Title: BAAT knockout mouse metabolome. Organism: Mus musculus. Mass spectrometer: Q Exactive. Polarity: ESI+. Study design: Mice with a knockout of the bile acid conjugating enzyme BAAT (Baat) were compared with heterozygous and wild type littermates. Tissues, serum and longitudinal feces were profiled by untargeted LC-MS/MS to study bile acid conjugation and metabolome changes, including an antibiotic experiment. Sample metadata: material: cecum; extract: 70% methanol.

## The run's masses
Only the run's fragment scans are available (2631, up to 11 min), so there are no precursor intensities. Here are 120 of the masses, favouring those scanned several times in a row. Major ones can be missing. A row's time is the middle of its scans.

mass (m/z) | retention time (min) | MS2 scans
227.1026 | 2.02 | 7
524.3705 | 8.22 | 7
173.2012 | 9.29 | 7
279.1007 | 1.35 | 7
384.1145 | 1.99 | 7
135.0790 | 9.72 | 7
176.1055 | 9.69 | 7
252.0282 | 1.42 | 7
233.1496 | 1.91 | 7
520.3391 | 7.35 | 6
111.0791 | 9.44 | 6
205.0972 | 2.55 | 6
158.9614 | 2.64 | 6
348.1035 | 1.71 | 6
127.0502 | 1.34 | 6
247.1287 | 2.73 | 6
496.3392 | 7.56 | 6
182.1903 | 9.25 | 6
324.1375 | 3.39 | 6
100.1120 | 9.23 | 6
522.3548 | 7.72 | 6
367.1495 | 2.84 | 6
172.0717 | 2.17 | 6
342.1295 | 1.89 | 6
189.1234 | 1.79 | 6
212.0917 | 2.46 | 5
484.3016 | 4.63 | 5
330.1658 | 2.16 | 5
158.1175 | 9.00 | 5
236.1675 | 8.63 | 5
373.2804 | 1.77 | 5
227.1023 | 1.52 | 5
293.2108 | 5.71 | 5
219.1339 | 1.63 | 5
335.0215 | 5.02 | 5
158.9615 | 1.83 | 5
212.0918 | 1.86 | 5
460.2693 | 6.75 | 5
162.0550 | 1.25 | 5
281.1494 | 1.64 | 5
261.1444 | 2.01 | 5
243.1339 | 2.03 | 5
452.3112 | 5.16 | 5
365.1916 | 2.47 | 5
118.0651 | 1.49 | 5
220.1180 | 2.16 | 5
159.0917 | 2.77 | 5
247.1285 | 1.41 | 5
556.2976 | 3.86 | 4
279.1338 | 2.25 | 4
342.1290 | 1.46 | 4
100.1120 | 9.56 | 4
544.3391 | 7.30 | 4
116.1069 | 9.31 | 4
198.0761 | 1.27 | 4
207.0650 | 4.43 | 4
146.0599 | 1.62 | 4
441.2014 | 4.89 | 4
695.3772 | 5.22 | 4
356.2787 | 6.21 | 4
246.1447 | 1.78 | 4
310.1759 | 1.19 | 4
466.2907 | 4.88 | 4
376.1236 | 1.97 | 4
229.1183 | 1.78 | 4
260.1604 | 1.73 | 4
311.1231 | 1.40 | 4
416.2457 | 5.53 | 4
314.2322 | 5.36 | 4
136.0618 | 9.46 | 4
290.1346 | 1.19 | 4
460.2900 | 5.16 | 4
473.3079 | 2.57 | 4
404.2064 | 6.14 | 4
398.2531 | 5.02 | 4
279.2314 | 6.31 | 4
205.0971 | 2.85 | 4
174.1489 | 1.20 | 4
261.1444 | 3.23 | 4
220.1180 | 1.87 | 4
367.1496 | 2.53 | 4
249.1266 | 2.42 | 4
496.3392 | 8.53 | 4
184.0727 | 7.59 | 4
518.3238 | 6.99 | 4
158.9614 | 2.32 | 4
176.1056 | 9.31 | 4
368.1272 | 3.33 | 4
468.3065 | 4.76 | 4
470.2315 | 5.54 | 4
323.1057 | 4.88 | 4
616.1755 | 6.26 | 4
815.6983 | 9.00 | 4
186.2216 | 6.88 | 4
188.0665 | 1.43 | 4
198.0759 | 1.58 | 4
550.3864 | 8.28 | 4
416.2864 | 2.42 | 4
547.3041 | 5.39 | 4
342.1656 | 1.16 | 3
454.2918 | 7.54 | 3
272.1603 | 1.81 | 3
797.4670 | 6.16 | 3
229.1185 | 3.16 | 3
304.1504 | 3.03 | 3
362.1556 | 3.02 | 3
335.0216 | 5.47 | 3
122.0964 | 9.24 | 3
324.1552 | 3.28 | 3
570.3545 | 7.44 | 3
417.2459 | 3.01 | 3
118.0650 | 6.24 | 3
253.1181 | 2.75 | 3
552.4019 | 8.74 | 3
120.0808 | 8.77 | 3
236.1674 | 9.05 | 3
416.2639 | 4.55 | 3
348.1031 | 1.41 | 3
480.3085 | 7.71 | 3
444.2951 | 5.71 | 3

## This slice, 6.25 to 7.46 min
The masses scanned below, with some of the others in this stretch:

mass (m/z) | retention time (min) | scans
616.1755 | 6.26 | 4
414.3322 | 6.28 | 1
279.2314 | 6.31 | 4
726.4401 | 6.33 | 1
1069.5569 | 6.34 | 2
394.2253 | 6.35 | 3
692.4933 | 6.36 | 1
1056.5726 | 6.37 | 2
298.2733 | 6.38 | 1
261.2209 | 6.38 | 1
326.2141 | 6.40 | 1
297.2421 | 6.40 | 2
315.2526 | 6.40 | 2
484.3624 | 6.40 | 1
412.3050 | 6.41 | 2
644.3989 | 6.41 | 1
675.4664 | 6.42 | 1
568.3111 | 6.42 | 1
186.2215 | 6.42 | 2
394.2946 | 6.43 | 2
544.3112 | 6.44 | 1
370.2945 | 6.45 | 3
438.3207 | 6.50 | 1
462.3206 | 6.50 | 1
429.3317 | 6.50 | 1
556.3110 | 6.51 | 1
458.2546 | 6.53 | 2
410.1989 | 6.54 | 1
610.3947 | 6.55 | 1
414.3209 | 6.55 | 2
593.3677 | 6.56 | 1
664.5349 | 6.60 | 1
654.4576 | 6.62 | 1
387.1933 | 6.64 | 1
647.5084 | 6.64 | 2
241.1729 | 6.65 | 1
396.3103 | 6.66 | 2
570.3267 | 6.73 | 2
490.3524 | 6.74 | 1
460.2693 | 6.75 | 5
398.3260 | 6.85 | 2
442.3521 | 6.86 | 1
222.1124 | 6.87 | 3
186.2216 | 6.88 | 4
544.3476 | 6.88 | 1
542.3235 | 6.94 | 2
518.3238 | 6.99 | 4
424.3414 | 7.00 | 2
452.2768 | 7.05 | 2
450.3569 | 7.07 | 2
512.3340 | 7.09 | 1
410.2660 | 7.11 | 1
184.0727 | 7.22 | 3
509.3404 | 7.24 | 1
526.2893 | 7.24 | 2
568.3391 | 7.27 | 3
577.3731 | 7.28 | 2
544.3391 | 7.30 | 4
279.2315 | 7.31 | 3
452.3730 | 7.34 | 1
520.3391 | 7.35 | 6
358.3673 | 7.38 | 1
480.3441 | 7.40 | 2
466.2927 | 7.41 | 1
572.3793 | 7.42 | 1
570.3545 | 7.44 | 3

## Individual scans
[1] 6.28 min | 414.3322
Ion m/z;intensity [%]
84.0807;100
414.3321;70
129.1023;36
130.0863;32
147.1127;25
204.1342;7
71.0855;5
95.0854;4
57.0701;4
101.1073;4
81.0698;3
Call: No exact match. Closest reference: C10:0 N-Acyl Lysine, CCCCCCCCCC(=O)NCCCCC(N)C(=O)O ([M+H]+ 301.2486), shifted by +113.0841 (+C6H11NO). Likely C22H43N3O4, observed as [M+H]+.
Fragment ions:
- 414.3321 C22H44N3O4+ (precursor)
- 147.1127 C6H15N2O2+
- 130.0863 C6H12NO2+
- 129.1023 C6H13N2O+
- 101.1073 C5H13N2+
- 95.0854 C7H11+
- 84.0807 C5H10N+
- 81.0698 C6H9+
- 71.0855 C5H11+
- 57.0701 C4H9+

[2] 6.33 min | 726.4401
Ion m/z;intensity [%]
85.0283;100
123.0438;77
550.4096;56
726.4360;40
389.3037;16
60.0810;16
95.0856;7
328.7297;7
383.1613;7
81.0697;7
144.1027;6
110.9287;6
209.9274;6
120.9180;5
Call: Formula candidates: C36H65NNaO12+ 0.41; C38H64NO12+ 0.17. Precursor loses C6H8O6 to 550.4096. By mass alone: 123.0438 C7H7O2+, 95.0856 C7H11+, 85.0283 C4H5O2+, 81.0697 C6H9+, 60.0810 C3H10N+. Commonly read as 85.0283 (the acylcarnitine marker), though other structures fit.

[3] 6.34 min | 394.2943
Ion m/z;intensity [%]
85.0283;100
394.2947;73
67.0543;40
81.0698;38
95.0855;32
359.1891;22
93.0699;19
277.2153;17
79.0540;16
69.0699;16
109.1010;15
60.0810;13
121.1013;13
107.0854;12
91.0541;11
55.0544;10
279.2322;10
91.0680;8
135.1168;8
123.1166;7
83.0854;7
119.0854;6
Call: Composition C23H40NO4+; not identified further. Likely class: Fatty Acyls.
Fragment ions:
- 394.2947 C23H40NO4+ (precursor)
- 279.2322 C18H31O2+ (loss of C5H9NO2)
- 277.2153 C18H29O2+ (loss of C5H11NO2)
- 135.1168 C10H15+
- 123.1166 C9H15+
- 121.1013 C9H13+
- 119.0854 C9H11+
- 109.1010 C8H13+
- 107.0854 C8H11+
- 95.0855 C7H11+
- 93.0699 C7H9+
- 91.0541 C7H7+
- 85.0283 C4H5O2+
- 83.0854 C6H11+
- 81.0698 C6H9+
- 79.0540 C6H7+
- 69.0699 C5H9+
- 67.0543 C5H7+
- 60.0810 C3H10N+
- 55.0544 C4H7+

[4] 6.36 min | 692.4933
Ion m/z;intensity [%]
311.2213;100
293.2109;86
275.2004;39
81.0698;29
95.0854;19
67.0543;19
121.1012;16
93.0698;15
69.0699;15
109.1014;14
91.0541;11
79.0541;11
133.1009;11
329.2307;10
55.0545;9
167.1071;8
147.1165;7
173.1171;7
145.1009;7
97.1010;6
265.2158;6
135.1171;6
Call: Formula candidates: C36H70NO11+ 0.61. The first would be C36H66O11 as [M+NH4]+. If C36H70NO11+: assigned product ions: 311.2213 C18H31O4+, 293.2109 C18H29O3+, 275.2004 C18H27O2+, 265.2158 C17H29O2+, 173.1171 C9H17O3+, 167.1071 C10H15O2+, 147.1165 C11H15+, 145.1009 C11H13+, 135.1171 C10H15+, 133.1009 C10H13+, 121.1012 C9H13+, 109.1014 C8H13+, 97.1010 C7H13+, 95.0854 C7H11+, 93.0698 C7H9+, 91.0541 C7H7+, 81.0698 C6H9+, 79.0541 C6H7+, 69.0699 C5H9+, 67.0543 C5H7+, 55.0545 C4H7+.

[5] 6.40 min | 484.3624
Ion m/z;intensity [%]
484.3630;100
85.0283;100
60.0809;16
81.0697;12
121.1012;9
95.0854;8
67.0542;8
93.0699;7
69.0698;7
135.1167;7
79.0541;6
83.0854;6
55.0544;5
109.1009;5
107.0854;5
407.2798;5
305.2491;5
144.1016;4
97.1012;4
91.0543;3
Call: Level 3: CAR 20:2;O2 | C27H49NO6 | [M+H]+. Only the carbons, unsaturation and extra oxygens of the chain are known.
Fragment ions:
- 484.3630 C27H50NO6+ (precursor)
- 407.2798 C24H39O5+
- 135.1167 C10H15+
- 121.1012 C9H13+
- 109.1009 C8H13+
- 107.0854 C8H11+
- 95.0854 C7H11+
- 93.0699 C7H9+
- 85.0283 C4H5O2+
- 83.0854 C6H11+
- 81.0697 C6H9+
- 79.0541 C6H7+
- 69.0698 C5H9+
- 67.0542 C5H7+
- 60.0809 C3H10N+
- 55.0544 C4H7+

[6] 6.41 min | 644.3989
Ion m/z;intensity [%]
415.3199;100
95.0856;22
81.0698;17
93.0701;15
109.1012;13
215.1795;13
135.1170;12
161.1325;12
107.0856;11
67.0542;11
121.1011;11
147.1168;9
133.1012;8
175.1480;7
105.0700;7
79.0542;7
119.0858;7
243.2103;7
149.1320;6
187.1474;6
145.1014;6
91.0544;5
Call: C33H58NO11+; most likely C33H54O11 as [M+NH4]+. No structure assigned. Likely class: Steroids and steroid derivatives.
Fragment ions:
- 415.3199 C27H43O3+
- 243.2103 C18H27+
- 215.1795 C16H23+
- 187.1474 C14H19+
- 175.1480 C13H19+
- 161.1325 C12H17+
- 149.1320 C11H17+
- 147.1168 C11H15+
- 145.1014 C11H13+
- 135.1170 C10H15+
- 133.1012 C10H13+
- 121.1011 C9H13+
- 119.0858 C9H11+
- 109.1012 C8H13+
- 107.0856 C8H11+
- 105.0700 C8H9+
- 95.0856 C7H11+
- 93.0701 C7H9+
- 91.0544 C7H7+
- 81.0698 C6H9+
- 79.0542 C6H7+
- 67.0542 C5H7+

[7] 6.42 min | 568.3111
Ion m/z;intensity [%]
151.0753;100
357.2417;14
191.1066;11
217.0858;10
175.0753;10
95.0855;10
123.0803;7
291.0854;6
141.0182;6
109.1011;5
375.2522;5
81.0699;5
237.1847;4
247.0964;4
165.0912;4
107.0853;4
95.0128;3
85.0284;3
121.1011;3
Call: C29H46NO10+; most likely C29H42O10 as [M+NH4]+. No structure assigned.
Fragment ions:
- 375.2522 C23H35O4+ (loss of C6H11NO6)
- 357.2417 C23H33O3+
- 291.0854 C15H15O6+
- 247.0964 C14H15O4+
- 237.1847 C15H25O2+
- 217.0858 C13H13O3+
- 191.1066 C12H15O2+
- 175.0753 C11H11O2+
- 151.0753 C9H11O2+
- 141.0182 C6H5O4+
- 123.0803 C8H11O+
- 109.1011 C8H13+
- 95.0855 C7H11+
- 81.0699 C6H9+

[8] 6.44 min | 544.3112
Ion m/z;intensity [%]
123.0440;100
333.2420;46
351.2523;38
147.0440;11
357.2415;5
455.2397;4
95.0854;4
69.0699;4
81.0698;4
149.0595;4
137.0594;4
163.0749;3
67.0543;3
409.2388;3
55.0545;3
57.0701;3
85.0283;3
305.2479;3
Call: C27H46NO10+; most likely C27H42O10 as [M+NH4]+. No structure assigned.
Possible structures for C27H42O10 [M+NH4]+ (probability):
- O=C(O)CCCCCCCCCCCCCCc1cc(O)cc(OC2OC(C(=O)O)C(O)C(O)C2O)c1 (in silico): 0.22
- something else: 0.78
Fragment ions:
- 351.2523 C21H35O4+ (loss of C6H11NO6)
- 333.2420 C21H33O3+
- 147.0440 C9H7O2+
- 123.0440 C7H7O2+
- 95.0854 C7H11+
- 81.0698 C6H9+
- 69.0699 C5H9+

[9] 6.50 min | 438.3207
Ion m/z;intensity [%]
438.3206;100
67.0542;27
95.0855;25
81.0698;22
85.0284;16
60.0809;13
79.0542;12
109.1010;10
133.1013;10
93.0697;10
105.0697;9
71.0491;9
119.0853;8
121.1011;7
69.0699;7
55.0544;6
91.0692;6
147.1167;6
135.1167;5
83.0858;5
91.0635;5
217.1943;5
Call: [M+H]+ of CAR 18:3;O, C25H43NO5 (rule-based lipid annotation).
Fragment ions:
- 438.3206 C25H44NO5+ (precursor)
- 217.1943 C16H25+
- 147.1167 C11H15+
- 135.1167 C10H15+
- 133.1013 C10H13+
- 121.1011 C9H13+
- 119.0853 C9H11+
- 109.1010 C8H13+
- 105.0697 C8H9+
- 95.0855 C7H11+
- 93.0697 C7H9+
- 85.0284 C4H5O2+
- 83.0858 C6H11+
- 81.0698 C6H9+
- 79.0542 C6H7+
- 71.0491 C4H7O+
- 69.0699 C5H9+
- 67.0542 C5H7+
- 60.0809 C3H10N+
- 55.0544 C4H7+

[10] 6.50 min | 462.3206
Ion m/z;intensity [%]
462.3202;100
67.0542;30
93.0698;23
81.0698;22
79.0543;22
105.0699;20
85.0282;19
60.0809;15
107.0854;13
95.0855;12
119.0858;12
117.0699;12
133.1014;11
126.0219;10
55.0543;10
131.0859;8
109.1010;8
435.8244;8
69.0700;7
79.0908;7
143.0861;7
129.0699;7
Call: A weak lead: CAR 20:5;O, C27H43NO5, [M+H]+.
Fragment ions:
- 462.3202 C27H44NO5+ (precursor)
- 143.0861 C11H11+
- 133.1014 C10H13+
- 131.0859 C10H11+
- 129.0699 C10H9+
- 119.0858 C9H11+
- 117.0699 C9H9+
- 109.1010 C8H13+
- 107.0854 C8H11+
- 105.0699 C8H9+
- 95.0855 C7H11+
- 93.0698 C7H9+
- 85.0282 C4H5O2+
- 81.0698 C6H9+
- 79.0543 C6H7+
- 69.0700 C5H9+
- 67.0542 C5H7+
- 60.0809 C3H10N+
- 55.0543 C4H7+

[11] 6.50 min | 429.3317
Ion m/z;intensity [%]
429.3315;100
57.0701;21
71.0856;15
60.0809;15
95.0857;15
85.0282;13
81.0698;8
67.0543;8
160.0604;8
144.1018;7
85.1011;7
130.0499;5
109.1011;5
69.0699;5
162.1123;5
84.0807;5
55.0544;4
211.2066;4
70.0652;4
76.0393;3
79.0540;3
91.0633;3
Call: C23H45N2O5+; most likely C23H44N2O5 as [M+H]+. No structure assigned. Likely class: Carboxylic acids and derivatives.
Possible structures for C23H44N2O5 [M+H]+ (probability):
- CCCCCCCCCCCCCC(=O)NCC(=O)OC(CC(=O)[O-])C[N+](C)(C)C (in silico): 0.22
- something else: 0.78
Fragment ions:
- 429.3315 C23H45N2O5+ (precursor)
- 162.1123 C7H16NO3+
- 160.0604 C6H10NO4+
- 144.1018 C7H14NO2+
- 130.0499 C5H8NO3+
- 109.1011 C8H13+
- 95.0857 C7H11+
- 85.1011 C6H13+
- 85.0282 C4H5O2+
- 84.0807 C5H10N+
- 81.0698 C6H9+
- 79.0540 C6H7+
- 76.0393 C2H6NO2+
- 71.0856 C5H11+
- 70.0652 C4H8N+
- 69.0699 C5H9+
- 67.0543 C5H7+
- 60.0809 C3H10N+
- 57.0701 C4H9+
- 55.0544 C4H7+

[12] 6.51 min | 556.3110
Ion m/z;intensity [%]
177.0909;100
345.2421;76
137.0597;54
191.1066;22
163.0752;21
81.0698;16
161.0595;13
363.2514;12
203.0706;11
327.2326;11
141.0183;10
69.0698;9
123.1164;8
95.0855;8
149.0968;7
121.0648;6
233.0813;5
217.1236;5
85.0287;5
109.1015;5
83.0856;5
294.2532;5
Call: C28H46NO10+; most likely C28H42O10 as [M+NH4]+. No structure assigned.
Fragment ions:
- 345.2421 C22H33O3+
- 327.2326 C22H31O2+
- 233.0813 C13H13O4+
- 203.0706 C12H11O3+
- 191.1066 C12H15O2+
- 177.0909 C11H13O2+
- 163.0752 C10H11O2+
- 161.0595 C10H9O2+
- 149.0968 C10H13O+
- 141.0183 C6H5O4+
- 137.0597 C8H9O2+
- 123.1164 C9H15+
- 121.0648 C8H9O+
- 109.1015 C8H13+
- 95.0855 C7H11+
- 85.0287 C4H5O2+
- 83.0856 C6H11+
- 81.0698 C6H9+
- 69.0698 C5H9+

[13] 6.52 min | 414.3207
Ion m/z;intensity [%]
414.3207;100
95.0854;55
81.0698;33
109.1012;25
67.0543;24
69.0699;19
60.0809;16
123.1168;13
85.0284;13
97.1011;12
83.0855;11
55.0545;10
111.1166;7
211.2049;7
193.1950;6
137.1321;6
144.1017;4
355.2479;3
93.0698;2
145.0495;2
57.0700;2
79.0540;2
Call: Composition C23H44NO5+; not identified further.
Fragment ions:
- 414.3207 C23H44NO5+ (precursor)
- 355.2479 C20H35O5+ (loss of C3H9N)
- 211.2049 C14H27O+
- 193.1950 C14H25+
- 144.1017 C7H14NO2+
- 137.1321 C10H17+
- 123.1168 C9H15+
- 111.1166 C8H15+
- 109.1012 C8H13+
- 97.1011 C7H13+
- 95.0854 C7H11+
- 93.0698 C7H9+
- 85.0284 C4H5O2+
- 83.0855 C6H11+
- 81.0698 C6H9+
- 69.0699 C5H9+
- 67.0543 C5H7+
- 60.0809 C3H10N+
- 55.0545 C4H7+

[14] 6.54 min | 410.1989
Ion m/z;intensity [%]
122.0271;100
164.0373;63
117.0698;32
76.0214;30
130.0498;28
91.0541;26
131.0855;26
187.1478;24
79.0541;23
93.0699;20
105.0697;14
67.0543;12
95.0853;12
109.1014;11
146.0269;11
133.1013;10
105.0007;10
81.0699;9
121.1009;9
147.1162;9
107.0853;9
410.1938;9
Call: C21H32NO5S+; most likely C21H31NO5S as [M+H]+. No structure assigned.
Possible structures for C21H31NO5S [M+H]+ (probability):
- CCCCCC=CC=CC=CC=CC(CC(=O)O)SCC(NC(C)=O)C(=O)O (in silico): 0.20
- something else: 0.80
Fragment ions:
- 187.1478 C14H19+
- 164.0373 C5H10NO3S+
- 147.1162 C11H15+
- 146.0269 C5H8NO2S+
- 133.1013 C10H13+
- 131.0855 C10H11+
- 130.0498 C5H8NO3+
- 122.0271 C3H8NO2S+
- 121.1009 C9H13+
- 117.0698 C9H9+
- 109.1014 C8H13+
- 107.0853 C8H11+
- 105.0697 C8H9+
- 105.0007 C3H5O2S+
- 95.0853 C7H11+
- 93.0699 C7H9+
- 91.0541 C7H7+
- 81.0699 C6H9+
- 79.0541 C6H7+
- 76.0214 C2H6NS+
- 67.0543 C5H7+

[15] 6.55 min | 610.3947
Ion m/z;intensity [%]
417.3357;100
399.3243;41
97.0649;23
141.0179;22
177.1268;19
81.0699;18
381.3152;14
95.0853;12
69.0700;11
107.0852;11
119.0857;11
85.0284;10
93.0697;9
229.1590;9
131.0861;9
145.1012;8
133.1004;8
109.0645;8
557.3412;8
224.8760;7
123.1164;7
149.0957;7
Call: C33H56NO9+; most likely C33H52O9 as [M+NH4]+. No structure assigned. Likely class: Steroids and steroid derivatives.
Fragment ions:
- 417.3357 C27H45O3+ (loss of C6H11NO6)
- 399.3243 C27H43O2+
- 381.3152 C27H41O+
- 229.1590 C16H21O+
- 177.1268 C12H17O+
- 149.0957 C10H13O+
- 145.1012 C11H13+
- 141.0179 C6H5O4+
- 133.1004 C10H13+
- 131.0861 C10H11+
- 123.1164 C9H15+
- 119.0857 C9H11+
- 109.0645 C7H9O+
- 107.0852 C8H11+
- 97.0649 C6H9O+
- 95.0853 C7H11+
- 93.0697 C7H9+
- 85.0284 C4H5O2+
- 81.0699 C6H9+
- 69.0700 C5H9+

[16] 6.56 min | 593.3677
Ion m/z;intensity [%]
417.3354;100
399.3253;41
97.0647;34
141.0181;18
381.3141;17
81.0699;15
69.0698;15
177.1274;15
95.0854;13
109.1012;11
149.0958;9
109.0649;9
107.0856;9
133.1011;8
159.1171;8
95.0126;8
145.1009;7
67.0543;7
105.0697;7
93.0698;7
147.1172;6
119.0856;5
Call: Elutes with scan 15, and together they fit one molecule, C33H52O9, as [M+NH4]+ there and [M+H]+ here. So this ion is probably C33H53O9+.
Fragment ions:
- 417.3354 C27H45O3+ (loss of C6H8O6)
- 399.3253 C27H43O2+ (loss of C6H10O7)
- 381.3141 C27H41O+
- 177.1274 C12H17O+
- 159.1171 C12H15+
- 149.0958 C10H13O+
- 147.1172 C11H15+
- 145.1009 C11H13+
- 141.0181 C6H5O4+
- 133.1011 C10H13+
- 119.0856 C9H11+
- 109.1012 C8H13+
- 109.0649 C7H9O+
- 107.0856 C8H11+
- 105.0697 C8H9+
- 97.0647 C6H9O+
- 95.0854 C7H11+
- 95.0126 C5H3O2+
- 93.0698 C7H9+
- 81.0699 C6H9+
- 69.0698 C5H9+
- 67.0543 C5H7+

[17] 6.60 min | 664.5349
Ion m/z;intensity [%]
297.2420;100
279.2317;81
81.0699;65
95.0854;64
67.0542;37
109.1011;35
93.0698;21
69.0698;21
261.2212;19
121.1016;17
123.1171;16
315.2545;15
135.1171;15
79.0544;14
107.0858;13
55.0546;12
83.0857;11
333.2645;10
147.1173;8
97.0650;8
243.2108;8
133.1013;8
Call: C36H74NO9+; most likely C36H70O9 as [M+NH4]+. No structure assigned. Likely class: Fatty Acyls.
Fragment ions:
- 333.2645 C18H37O5+
- 315.2545 C21H33NO+•
- 297.2420 C18H33O3+
- 279.2317 C18H31O2+
- 261.2212 C18H29O+
- 243.2108 C18H27+
- 147.1173 C11H15+
- 135.1171 C10H15+
- 133.1013 C10H13+
- 123.1171 C9H15+
- 121.1016 C9H13+
- 109.1011 C8H13+
- 107.0858 C8H11+
- 97.0650 C6H9O+
- 95.0854 C7H11+
- 93.0698 C7H9+
- 83.0857 C6H11+
- 81.0699 C6H9+
- 79.0544 C6H7+
- 69.0698 C5H9+
- 67.0542 C5H7+
- 55.0546 C4H7+

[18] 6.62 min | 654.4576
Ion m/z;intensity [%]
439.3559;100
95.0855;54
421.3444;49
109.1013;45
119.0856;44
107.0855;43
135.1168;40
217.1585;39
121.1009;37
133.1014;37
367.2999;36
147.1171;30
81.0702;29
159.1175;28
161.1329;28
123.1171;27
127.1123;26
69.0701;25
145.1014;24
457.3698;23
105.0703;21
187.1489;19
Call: Composition C36H64NO9+; not identified further.
Fragment ions:
- 457.3698 C33H47N+•
- 217.1585 C15H21O+
- 187.1489 C14H19+
- 161.1329 C12H17+
- 159.1175 C12H15+
- 147.1171 C11H15+
- 145.1014 C11H13+
- 135.1168 C10H15+
- 133.1014 C10H13+
- 127.1123 C8H15O+
- 123.1171 C9H15+
- 121.1009 C9H13+
- 119.0856 C9H11+
- 109.1013 C8H13+
- 107.0855 C8H11+
- 105.0703 C8H9+
- 95.0855 C7H11+
- 81.0702 C6H9+
- 69.0701 C5H9+

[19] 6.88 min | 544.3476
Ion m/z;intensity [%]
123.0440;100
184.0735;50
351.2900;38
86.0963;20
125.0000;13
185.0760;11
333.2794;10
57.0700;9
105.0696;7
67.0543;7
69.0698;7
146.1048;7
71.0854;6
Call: By mass alone: 123.0440 C7H7O2+, 105.0696 C8H9+, 86.0963 C5H12N+, 71.0854 C5H11+, 69.0698 C5H9+, 67.0543 C5H7+, 57.0700 C4H9+.

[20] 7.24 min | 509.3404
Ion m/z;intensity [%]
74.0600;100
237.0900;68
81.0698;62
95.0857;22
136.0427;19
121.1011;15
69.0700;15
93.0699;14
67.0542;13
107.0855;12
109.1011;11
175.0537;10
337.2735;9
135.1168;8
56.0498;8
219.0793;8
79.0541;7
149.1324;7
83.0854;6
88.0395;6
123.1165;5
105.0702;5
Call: Formula candidates: C28H49N2O4S+ 0.68. If C28H49N2O4S+: peaks explained: 337.2735 C21H37O3+, 219.0793 C8H15N2O3S+, 149.1324 C11H17+, 136.0427 C4H10NO2S+, 135.1168 C10H15+, 123.1165 C9H15+, 121.1011 C9H13+, 109.1011 C8H13+, 107.0855 C8H11+, 105.0702 C8H9+, 95.0857 C7H11+, 93.0699 C7H9+, 88.0395 C3H6NO2+, 83.0854 C6H11+, 81.0698 C6H9+, 79.0541 C6H7+, 74.0600 C3H8NO+, 69.0700 C5H9+, 67.0542 C5H7+, 56.0498 C3H6N+.

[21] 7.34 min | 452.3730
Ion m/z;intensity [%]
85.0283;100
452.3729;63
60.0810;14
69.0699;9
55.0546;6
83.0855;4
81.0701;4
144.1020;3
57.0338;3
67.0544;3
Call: Composition C27H50NO4+; not identified further. Likely class: Fatty Acyls.
Fragment ions:
- 452.3729 C27H50NO4+ (precursor)
- 85.0283 C4H5O2+
- 69.0699 C5H9+
- 60.0810 C3H10N+
- 55.0546 C4H7+

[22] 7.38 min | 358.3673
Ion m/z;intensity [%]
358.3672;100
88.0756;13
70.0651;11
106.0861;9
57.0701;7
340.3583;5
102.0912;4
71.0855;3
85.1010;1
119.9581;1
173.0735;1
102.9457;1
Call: Composition C22H48NO2+; not identified further.
Fragment ions:
- 358.3672 C22H48NO2+ (precursor)
- 340.3583 C22H46NO+ (loss of H2O)
- 85.1010 C6H13+
- 71.0855 C5H11+
- 57.0701 C4H9+

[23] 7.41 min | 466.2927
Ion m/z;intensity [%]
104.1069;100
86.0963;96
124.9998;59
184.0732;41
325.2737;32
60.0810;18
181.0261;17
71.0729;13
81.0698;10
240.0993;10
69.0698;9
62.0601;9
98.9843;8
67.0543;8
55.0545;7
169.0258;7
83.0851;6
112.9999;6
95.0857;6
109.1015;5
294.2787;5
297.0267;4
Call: Composition C22H45NO7P+; not identified further.
Fragment ions:
- 325.2737 C20H37O3+ (loss of C2H8NO4P)
- 294.2787 C19H36NO+ (loss of C3H9O6P)
- 240.0993 C8H19NO5P+
- 184.0732 C5H15NO4P+
- 181.0261 C5H10O5P+
- 169.0258 C4H10O5P+
- 124.9998 C2H6O4P+
- 112.9999 CH6O4P+
- 109.1015 C8H13+
- 104.1069 C5H14NO+
- 98.9843 H4O4P+
- 95.0857 C7H11+
- 86.0963 C5H12N+
- 83.0851 C6H11+
- 81.0698 C6H9+
- 69.0698 C5H9+
- 67.0543 C5H7+
- 62.0601 C2H8NO+
- 60.0810 C3H10N+
- 55.0545 C4H7+

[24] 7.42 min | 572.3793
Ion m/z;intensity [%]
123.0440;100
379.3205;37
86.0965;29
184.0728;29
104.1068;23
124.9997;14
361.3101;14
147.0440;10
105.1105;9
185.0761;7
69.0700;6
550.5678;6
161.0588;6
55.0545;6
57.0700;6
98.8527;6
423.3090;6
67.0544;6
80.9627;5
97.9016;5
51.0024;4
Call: By mass alone: 123.0440 C7H7O2+, 104.1068 C5H14NO+, 86.0965 C5H12N+, 69.0700 C5H9+, 67.0544 C5H7+, 57.0700 C4H9+, 55.0545 C4H7+. Commonly read as 104.1068 (choline), though other structures fit.

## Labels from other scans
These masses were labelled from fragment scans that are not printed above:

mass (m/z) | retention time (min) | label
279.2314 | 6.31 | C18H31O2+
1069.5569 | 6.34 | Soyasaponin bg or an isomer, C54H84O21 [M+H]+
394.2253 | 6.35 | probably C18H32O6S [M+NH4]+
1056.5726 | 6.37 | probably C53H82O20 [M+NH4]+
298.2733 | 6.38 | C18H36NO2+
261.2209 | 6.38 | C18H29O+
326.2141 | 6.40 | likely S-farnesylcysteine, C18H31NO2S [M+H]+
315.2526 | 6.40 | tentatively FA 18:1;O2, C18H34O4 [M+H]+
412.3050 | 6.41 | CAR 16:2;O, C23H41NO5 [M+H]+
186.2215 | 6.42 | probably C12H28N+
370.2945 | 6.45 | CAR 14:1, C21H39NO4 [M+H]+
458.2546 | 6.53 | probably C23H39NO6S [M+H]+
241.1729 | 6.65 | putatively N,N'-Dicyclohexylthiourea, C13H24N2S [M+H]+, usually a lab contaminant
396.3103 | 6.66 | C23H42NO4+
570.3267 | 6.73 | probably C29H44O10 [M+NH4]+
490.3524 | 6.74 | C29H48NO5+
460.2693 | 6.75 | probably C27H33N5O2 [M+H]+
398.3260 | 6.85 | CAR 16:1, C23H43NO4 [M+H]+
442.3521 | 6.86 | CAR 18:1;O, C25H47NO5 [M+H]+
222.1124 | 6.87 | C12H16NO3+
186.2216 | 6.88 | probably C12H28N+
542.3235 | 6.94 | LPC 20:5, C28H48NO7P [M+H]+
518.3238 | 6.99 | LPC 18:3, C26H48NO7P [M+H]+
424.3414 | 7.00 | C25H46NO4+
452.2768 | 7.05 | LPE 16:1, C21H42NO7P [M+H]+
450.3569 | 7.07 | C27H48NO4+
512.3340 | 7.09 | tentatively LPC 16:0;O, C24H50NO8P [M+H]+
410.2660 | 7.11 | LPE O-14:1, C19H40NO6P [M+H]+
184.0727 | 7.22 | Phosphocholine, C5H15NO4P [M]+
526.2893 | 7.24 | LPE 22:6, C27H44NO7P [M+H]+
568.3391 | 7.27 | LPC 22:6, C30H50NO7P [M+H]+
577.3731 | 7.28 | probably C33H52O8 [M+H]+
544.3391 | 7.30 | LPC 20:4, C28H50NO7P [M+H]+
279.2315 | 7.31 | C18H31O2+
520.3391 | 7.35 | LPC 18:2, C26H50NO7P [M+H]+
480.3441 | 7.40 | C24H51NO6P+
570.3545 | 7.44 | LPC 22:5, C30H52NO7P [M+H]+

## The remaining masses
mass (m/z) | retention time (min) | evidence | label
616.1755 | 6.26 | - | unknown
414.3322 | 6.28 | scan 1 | probably C22H43N3O4 [M+H]+
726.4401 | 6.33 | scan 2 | unknown
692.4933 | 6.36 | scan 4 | unknown
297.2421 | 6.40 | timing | probably [M+H-H2O]+ of the molecule that gives 315.2526 (tentatively FA 18:1;O2)
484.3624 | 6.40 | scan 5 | CAR 20:2;O2, C27H49NO6 [M+H]+
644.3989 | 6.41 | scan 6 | probably C33H54O11 [M+NH4]+
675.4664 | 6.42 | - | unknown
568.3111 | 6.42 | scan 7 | probably C29H42O10 [M+NH4]+
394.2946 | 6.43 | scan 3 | C23H40NO4+
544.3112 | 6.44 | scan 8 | probably C27H42O10 [M+NH4]+
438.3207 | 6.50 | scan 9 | CAR 18:3;O, C25H43NO5 [M+H]+
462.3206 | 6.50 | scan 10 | tentatively CAR 20:5;O, C27H43NO5 [M+H]+
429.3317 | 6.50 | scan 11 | probably C23H44N2O5 [M+H]+
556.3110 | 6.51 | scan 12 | probably C28H42O10 [M+NH4]+
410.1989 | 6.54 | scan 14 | probably C21H31NO5S [M+H]+
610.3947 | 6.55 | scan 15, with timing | probably [M+NH4]+ of the molecule that gives 593.3677 (C33H52O9)
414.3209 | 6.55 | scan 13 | C23H44NO5+
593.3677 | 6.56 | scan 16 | probably C33H52O9 [M+H]+
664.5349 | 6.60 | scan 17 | probably C36H70O9 [M+NH4]+
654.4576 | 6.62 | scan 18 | C36H64NO9+
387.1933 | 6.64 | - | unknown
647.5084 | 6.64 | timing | probably [M+H]+ of the molecule that gives 664.5349 (C36H70O9)
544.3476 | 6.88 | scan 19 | unknown
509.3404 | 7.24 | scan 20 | unknown
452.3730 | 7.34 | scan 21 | C27H50NO4+
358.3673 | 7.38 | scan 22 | C22H48NO2+
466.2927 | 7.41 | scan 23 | C22H45NO7P+
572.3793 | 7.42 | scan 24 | unknown

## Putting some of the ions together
- At 6.40 min, 2 masses probably come from one molecule, tentatively FA 18:1;O2 (C18H34O4): 315.2526 [M+H]+ and 297.2421 [M+H-H2O]+.
- At 6.56 min, 2 masses probably come from one molecule, C33H52O9: 593.3677 [M+H]+ and 610.3947 [M+NH4]+.
- At 6.60 min, 2 masses probably come from one molecule, C36H70O9: 664.5349 [M+NH4]+ and 647.5084 [M+H]+.